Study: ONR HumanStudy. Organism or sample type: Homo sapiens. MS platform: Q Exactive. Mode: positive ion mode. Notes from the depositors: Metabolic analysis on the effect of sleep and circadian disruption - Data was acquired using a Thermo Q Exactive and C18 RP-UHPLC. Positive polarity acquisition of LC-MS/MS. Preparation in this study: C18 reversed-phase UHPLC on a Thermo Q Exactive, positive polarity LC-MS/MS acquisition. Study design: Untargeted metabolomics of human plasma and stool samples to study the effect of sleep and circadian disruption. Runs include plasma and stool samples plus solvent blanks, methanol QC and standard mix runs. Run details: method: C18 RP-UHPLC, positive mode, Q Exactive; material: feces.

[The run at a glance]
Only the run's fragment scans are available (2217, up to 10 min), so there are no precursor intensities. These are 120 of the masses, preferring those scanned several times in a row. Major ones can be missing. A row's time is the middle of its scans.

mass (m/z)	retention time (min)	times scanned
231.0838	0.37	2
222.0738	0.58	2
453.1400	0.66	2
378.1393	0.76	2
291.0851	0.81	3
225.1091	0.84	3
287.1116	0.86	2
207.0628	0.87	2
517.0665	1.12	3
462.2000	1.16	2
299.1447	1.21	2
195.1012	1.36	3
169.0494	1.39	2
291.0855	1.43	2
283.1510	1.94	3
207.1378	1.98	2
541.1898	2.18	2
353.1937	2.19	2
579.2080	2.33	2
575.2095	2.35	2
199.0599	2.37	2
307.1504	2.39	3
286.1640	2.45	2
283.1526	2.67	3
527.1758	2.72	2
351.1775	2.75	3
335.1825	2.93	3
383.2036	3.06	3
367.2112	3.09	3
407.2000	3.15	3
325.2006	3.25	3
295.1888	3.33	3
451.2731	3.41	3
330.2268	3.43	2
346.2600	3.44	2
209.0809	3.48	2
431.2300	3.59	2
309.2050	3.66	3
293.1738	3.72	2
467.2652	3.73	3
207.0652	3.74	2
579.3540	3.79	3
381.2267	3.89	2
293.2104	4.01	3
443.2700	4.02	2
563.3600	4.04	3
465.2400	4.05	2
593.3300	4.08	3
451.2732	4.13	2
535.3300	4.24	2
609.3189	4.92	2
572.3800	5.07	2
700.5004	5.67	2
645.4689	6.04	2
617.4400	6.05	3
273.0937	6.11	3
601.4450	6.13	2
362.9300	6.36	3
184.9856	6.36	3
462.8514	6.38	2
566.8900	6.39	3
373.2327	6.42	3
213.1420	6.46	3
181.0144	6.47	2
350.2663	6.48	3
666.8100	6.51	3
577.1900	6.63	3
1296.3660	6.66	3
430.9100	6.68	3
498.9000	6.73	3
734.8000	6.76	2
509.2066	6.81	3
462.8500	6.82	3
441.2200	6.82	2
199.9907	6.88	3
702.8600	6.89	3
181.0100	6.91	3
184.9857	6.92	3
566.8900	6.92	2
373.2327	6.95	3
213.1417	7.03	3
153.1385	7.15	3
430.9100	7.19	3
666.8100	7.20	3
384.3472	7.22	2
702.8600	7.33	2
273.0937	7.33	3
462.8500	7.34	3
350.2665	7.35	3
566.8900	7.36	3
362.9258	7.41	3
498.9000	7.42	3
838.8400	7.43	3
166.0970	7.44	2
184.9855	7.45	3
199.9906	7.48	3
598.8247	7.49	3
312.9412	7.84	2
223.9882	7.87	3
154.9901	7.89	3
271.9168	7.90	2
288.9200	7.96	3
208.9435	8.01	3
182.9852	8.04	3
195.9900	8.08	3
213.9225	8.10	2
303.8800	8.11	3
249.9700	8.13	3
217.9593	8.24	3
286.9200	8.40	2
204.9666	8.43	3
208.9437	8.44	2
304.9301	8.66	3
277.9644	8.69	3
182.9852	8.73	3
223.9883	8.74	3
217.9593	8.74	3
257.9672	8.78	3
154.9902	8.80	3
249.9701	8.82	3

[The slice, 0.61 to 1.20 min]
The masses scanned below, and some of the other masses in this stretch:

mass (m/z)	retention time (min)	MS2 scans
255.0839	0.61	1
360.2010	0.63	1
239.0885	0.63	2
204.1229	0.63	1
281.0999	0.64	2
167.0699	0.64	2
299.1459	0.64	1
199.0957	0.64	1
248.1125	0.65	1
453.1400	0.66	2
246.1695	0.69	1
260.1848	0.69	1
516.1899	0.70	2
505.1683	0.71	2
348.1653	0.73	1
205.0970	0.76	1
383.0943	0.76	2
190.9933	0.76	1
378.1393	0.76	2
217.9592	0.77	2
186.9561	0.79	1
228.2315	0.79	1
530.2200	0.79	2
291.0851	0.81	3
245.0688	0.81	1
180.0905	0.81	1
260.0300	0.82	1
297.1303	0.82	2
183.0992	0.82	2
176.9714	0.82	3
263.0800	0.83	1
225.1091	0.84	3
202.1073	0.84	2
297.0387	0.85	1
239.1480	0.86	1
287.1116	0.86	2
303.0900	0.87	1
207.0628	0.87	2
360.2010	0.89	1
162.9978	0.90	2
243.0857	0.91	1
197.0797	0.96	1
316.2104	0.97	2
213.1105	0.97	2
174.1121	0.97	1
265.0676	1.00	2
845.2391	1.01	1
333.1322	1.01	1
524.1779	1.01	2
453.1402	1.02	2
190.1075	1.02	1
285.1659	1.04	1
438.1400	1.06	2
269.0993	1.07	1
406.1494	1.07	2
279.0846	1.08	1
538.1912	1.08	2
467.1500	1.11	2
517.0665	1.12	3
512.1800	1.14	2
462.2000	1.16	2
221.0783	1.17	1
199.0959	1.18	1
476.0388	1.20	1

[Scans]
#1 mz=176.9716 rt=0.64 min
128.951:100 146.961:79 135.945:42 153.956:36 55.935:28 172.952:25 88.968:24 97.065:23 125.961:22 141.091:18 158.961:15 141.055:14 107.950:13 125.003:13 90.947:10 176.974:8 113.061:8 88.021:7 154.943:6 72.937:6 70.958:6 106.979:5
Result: Reads as inorganic or metal-containing ion.

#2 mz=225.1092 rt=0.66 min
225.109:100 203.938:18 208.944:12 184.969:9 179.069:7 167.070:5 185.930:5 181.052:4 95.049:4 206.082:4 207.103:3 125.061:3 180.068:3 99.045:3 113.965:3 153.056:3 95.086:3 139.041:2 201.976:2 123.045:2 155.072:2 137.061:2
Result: Likely formula C10H18O4 ([M+Na]+, ion C10H18NaO4+).

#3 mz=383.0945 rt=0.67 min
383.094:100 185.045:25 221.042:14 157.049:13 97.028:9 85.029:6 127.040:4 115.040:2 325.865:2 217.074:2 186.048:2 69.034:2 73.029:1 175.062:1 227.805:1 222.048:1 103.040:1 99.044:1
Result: Best ion formula, uncertain: C15H20NaO10+.
Assigned peaks: 383.094 = C15H20NaO10+ precursor; 221.042 = C9H10NaO5+; 185.045 = C8H9O5+; 157.049 = C7H9O4+; 127.040 = C6H7O3+; 115.040 = C5H7O3+; 103.040 = C4H7O3+; 99.044 = C5H7O2+; 97.028 = C5H5O2+; 85.029 = C4H5O2+; 73.029 = C3H5O2+; 69.034 = C4H5O+

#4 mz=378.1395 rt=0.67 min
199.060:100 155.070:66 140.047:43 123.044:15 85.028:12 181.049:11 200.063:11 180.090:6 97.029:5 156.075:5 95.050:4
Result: Glucosyringic acid, COc1cc(C(=O)O)cc(OC)c1OC1OC(CO)C(O)C(O)C1O or a close isomer (C15H20O10, [M+NH4]+). Class: Tannins.
Candidates for C15H20O10 [M+NH4]+, with the chance of each: Glucosyringic acid, COc1cc(C(=O)O)cc(OC)c1OC1OC(CO)C(O)C(O)C1O (0.40); Benzoic acid + 1O, 2MeO, O-Hex, COc1cc(C(=O)OC2OC(CO)C(O)C(O)C2O)cc(OC)c1O (0.12); none of these (0.48)
Assigned peaks: 199.060 = C9H11O5+; 181.049 = C9H9O4+; 155.070 = C8H11O3+; 123.044 = C7H7O2+; 97.029 = C5H5O2+; 95.050 = C6H7O+; 85.028 = C4H5O2+

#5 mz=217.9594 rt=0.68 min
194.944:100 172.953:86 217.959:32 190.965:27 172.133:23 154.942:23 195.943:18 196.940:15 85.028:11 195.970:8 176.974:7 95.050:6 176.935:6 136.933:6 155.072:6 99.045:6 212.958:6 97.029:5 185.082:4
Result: Reads as iron adduct ion (FeC8H6N2S+).

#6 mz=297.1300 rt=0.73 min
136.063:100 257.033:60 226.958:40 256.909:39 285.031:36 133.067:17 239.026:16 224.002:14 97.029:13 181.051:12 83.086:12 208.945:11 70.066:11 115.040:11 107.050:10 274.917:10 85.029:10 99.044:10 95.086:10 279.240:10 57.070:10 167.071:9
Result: By mass alone: 95.086 C7H11+, 85.029 C4H5O2+, 83.086 C6H11+, 70.066 C4H8N+, 57.070 C4H9+. No formula scored well. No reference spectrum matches.

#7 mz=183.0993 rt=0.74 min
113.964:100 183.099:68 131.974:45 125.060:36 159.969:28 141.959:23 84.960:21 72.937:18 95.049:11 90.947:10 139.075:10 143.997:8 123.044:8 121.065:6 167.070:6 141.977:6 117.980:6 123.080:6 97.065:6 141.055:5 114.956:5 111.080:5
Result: Reads as inorganic or metal-containing ion.

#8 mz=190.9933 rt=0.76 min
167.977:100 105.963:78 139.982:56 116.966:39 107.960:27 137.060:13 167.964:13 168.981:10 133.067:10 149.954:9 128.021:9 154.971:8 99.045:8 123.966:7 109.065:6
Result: Reads as inorganic or metal-containing ion.

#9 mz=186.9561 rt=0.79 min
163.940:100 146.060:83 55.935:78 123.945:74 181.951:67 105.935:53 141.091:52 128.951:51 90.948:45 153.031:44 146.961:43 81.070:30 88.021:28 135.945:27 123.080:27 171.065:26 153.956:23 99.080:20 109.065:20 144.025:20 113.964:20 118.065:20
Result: Reads as inorganic or metal-containing ion.

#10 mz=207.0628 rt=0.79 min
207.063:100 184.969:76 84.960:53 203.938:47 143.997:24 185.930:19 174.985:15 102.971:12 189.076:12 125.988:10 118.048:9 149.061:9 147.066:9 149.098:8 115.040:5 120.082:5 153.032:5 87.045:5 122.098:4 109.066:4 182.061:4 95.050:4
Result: Best ion formula, uncertain: C9H12NaO4+. Much of the strong signal is not assigned to this ion.

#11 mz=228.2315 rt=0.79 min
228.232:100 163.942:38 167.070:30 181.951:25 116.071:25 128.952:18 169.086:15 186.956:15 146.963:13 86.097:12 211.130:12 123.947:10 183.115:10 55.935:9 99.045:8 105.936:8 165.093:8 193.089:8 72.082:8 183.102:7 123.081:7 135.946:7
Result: Best ion formula, uncertain: C14H30NO+. This scan alone may not settle the call. Much of the strong signal is not assigned to this ion.

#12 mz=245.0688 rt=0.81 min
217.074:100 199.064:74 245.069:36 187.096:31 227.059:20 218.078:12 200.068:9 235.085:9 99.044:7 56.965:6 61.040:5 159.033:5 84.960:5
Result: Reads as metal adduct ion.

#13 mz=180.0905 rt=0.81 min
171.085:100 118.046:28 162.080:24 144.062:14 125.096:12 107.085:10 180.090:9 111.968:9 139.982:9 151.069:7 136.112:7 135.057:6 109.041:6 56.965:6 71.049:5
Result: Mass differences fit H2O to 162.080. By mass alone: 107.085 C8H11+. No formula scored well. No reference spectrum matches.

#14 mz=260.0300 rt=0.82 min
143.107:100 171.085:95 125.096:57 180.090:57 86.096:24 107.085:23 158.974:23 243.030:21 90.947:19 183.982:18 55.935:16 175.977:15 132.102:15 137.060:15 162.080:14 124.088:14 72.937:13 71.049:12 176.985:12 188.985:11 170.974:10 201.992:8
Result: By mass alone: 107.085 C8H11+. No formula scored well. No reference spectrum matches.

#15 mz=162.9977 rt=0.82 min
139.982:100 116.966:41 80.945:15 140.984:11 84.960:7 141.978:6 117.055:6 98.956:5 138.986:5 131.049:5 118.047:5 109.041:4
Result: Reads as inorganic or metal-containing ion.

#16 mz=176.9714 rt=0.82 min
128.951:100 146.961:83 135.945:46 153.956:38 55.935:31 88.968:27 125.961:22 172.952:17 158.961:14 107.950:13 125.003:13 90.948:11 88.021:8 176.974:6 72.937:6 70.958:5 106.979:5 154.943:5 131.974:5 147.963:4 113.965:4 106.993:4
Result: Reads as inorganic or metal-containing ion.

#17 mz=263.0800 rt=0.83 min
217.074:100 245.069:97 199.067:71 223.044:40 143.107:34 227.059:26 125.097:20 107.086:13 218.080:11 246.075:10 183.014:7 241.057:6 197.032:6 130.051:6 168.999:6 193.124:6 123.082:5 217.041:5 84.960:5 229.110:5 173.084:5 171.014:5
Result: Mass differences fit H2O to 245.069, 2 H2O to 227.059, CH2O2 to 217.074. By mass alone: 107.086 C8H11+. No formula scored well. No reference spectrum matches.

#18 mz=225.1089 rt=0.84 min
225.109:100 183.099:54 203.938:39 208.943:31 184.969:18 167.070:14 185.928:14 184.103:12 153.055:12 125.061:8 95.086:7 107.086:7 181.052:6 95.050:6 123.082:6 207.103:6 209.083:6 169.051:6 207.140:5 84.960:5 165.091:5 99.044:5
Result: Likely formula C10H18O4 ([M+Na]+, ion C10H18NaO4+).

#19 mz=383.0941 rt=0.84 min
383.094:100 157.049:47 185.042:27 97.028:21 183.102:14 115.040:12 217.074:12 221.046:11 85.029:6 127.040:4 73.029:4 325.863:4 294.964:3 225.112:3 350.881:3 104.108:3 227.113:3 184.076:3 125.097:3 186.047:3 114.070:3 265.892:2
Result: Appears at about the same time as scan 4, and together they fit one molecule, C15H20O10, as [M+NH4]+ there and [M+Na]+ here. The ion is then C15H20NaO10+.
Assigned peaks: 383.094 = C15H20NaO10+ precursor; 225.112 = C12H17O4+; 221.046 = C11H9O5+; 185.042 = C6H10NaO5+; 183.102 = C10H15O3+; 157.049 = C7H9O4+; 127.040 = C6H7O3+; 115.040 = C5H7O3+; 97.028 = C5H5O2+; 85.029 = C4H5O2+; 73.029 = C3H5O2+

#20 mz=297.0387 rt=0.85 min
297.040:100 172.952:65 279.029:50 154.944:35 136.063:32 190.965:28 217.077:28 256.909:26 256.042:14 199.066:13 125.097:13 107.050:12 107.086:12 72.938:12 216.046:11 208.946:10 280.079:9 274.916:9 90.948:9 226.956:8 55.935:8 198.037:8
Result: Mass differences fit H2O to 279.029. By mass alone: 107.050 C7H7O+. No formula scored well. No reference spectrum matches.

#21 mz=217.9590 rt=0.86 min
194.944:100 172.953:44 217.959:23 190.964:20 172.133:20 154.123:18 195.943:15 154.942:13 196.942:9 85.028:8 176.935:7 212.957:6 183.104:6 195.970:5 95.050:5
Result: Reads as iron adduct ion (FeC8H6N2S+).

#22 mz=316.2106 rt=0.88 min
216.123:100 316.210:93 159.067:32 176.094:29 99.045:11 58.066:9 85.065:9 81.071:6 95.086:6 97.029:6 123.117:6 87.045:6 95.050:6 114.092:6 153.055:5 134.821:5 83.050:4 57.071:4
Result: Tentatively COC(=O)CCC(=O)OCCN1C(C)(C)CC(O)CC1(C)C (C16H29NO5, [M+H]+).
Candidates for C16H29NO5 [M+H]+, with the chance of each: COC(=O)CCC(=O)OCCN1C(C)(C)CC(O)CC1(C)C (0.62); C=C(CC(=O)OC)OOCCN1C(C)(C)CC(O)CC1(C)C (0.06); COC(=O)CCC(=O)OCCN1C(C)(C)CCC(O)C1(C)C (0.03); none of these (0.29)
Assigned peaks: 316.210 = C16H30NO5+ precursor; 216.123 = C10H18NO4+; 153.055 = C8H9O3+; 123.117 = C9H15+; 114.092 = C6H12NO+; 99.045 = C5H7O2+; 97.029 = C5H5O2+; 95.086 = C7H11+; 95.050 = C6H7O+; 87.045 = C4H7O2+; 85.065 = C5H9O+; 83.050 = C5H7O+; 81.071 = C6H9+; 58.066 = C3H8N+; 57.071 = C4H9+

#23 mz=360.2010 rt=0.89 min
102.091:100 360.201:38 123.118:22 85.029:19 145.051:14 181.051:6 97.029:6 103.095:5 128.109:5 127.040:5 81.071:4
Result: Likely formula C17H29NO7 ([M+H]+, ion C17H30NO7+). This scan alone may not settle the call.
Candidates for C17H29NO7 [M+H]+, with the chance of each: CC1(C)CC(OC(=O)CC(CC(=O)O)C(=O)O)CC(C)(C)N1CCO (in silico) (0.11); none of these (0.89)
Assigned peaks: 360.201 = C17H30NO7+ precursor; 145.051 = C6H9O4+; 127.040 = C6H7O3+; 123.118 = C9H15+; 102.091 = C5H12NO+; 97.029 = C5H5O2+; 85.029 = C4H5O2+; 81.071 = C6H9+

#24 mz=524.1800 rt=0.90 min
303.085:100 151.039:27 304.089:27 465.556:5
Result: Likely formula C24H26O12 ([M+NH4]+, ion C24H30NO12+).
Assigned peaks: 303.085 = C16H15O6+; 151.039 = C8H7O3+

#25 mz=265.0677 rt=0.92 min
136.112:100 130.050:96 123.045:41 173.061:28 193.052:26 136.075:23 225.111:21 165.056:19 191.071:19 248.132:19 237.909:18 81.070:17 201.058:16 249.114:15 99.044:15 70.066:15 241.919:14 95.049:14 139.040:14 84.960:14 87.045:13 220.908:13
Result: By mass alone: 130.050 C5H8NO3+, 123.045 C7H7O2+, 87.045 C4H7O2+, 81.070 C6H9+, 70.066 C4H8N+. Ranked ion formulas (unconfirmed): C9H17N2O3S2+ 0.10. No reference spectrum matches.

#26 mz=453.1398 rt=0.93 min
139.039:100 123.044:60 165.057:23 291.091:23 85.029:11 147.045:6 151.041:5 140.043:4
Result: Tentatively Catechin 7-O-glucopyranoside, OCC1OC(Oc2cc(O)c3c(c2)OC(c2ccc(O)c(O)c2)C(O)C3)C(O)C(O)C1O or a related isomer (C21H24O11, [M+H]+). Class: Flavonoids.
Assigned peaks: 147.045 = C9H7O2+; 139.039 = C7H7O3+; 123.044 = C7H7O2+; 85.029 = C4H5O2+

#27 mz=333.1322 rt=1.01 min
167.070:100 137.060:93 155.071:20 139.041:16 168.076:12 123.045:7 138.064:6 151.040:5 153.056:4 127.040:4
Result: The ion is C18H21O6+.
Assigned peaks: 167.070 = C9H11O3+; 155.071 = C8H11O3+; 151.040 = C8H7O3+; 137.060 = C8H9O2+; 127.040 = C6H7O3+; 123.045 = C7H7O2+

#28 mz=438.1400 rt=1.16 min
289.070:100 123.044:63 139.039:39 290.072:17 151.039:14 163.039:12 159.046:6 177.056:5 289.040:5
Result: Likely formula C20H20O10 ([M+NH4]+, ion C20H24NO10+).
Assigned peaks: 289.070 = C15H13O6+; 177.056 = C10H9O3+; 163.039 = C9H7O3+; 151.039 = C8H7O3+; 139.039 = C7H7O3+; 123.044 = C7H7O2+

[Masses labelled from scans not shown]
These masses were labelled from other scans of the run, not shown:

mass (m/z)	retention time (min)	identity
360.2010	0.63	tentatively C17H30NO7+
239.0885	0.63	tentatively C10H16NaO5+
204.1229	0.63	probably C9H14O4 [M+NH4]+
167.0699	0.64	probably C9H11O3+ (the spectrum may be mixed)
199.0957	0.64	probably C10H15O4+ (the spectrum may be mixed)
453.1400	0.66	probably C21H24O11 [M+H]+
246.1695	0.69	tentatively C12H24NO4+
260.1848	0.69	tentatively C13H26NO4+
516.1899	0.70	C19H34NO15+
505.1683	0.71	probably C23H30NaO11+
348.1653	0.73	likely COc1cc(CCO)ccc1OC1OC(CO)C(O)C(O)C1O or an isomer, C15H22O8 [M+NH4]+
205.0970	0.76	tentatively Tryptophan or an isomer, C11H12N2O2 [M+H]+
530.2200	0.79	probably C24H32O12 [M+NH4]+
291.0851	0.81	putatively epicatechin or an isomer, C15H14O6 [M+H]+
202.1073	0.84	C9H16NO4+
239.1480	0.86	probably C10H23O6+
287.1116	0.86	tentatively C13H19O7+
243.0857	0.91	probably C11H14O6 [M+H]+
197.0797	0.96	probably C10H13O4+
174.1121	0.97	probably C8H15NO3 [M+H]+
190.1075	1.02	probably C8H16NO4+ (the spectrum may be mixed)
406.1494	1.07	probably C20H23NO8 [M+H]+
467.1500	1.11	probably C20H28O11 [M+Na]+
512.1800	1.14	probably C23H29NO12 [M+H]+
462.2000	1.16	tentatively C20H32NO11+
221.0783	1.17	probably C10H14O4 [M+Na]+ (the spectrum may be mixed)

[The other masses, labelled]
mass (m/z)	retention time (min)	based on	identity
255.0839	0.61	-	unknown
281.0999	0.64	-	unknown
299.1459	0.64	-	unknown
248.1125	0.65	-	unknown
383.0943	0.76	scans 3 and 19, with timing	probably [M+Na]+ of the molecule that gives 378.1393 (Glucosyringic acid or an isomer)
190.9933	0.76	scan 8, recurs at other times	probably an inorganic or metal-containing ion (perhaps background, or a peak's tail)
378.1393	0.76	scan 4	Glucosyringic acid or an isomer, C15H20O10 [M+NH4]+
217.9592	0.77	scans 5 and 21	probably an iron adduct ion
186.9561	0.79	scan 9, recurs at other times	probably an inorganic or metal-containing ion (perhaps background, or a peak's tail)
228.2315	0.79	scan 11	tentatively C14H30NO+ (the spectrum may be mixed)
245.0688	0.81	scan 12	probably a metal adduct ion
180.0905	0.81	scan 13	unknown
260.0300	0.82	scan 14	unknown
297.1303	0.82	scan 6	unknown
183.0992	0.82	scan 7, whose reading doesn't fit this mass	unknown
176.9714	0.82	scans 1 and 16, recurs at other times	probably an inorganic or metal-containing ion (perhaps background, or a peak's tail)
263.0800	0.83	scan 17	unknown
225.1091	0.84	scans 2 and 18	probably C10H18O4 [M+Na]+
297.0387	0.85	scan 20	unknown
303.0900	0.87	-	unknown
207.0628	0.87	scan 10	tentatively C9H12NaO4+ (the spectrum may be mixed)
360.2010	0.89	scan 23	probably C17H29NO7 [M+H]+
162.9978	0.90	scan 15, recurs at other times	probably an inorganic or metal-containing ion (perhaps background, or a peak's tail)
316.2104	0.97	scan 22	tentatively COC(=O)CCC(=O)OCCN1C(C)(C)CC(O)CC1(C)C, C16H29NO5 [M+H]+, usually a lab contaminant
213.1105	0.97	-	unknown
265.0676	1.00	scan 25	unknown
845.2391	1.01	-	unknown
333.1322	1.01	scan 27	C18H21O6+
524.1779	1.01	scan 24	probably C24H26O12 [M+NH4]+
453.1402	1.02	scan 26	tentatively Catechin 7-O-glucopyranoside or an isomer, C21H24O11 [M+H]+
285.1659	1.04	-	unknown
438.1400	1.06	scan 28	probably C20H20O10 [M+NH4]+
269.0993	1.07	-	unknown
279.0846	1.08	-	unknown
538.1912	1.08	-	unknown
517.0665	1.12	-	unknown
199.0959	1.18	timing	probably [M+H]+ of the molecule that gives 221.0783 (C10H14O4)
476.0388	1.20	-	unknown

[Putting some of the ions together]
- At 0.76 min, 2 masses probably come from one molecule, Glucosyringic acid or an isomer (C15H20O10): 378.1393 [M+NH4]+ and 383.0943 [M+Na]+.
- At 1.17 min, 2 masses probably come from one molecule, C10H14O4: 221.0783 [M+Na]+ and 199.0959 [M+H]+.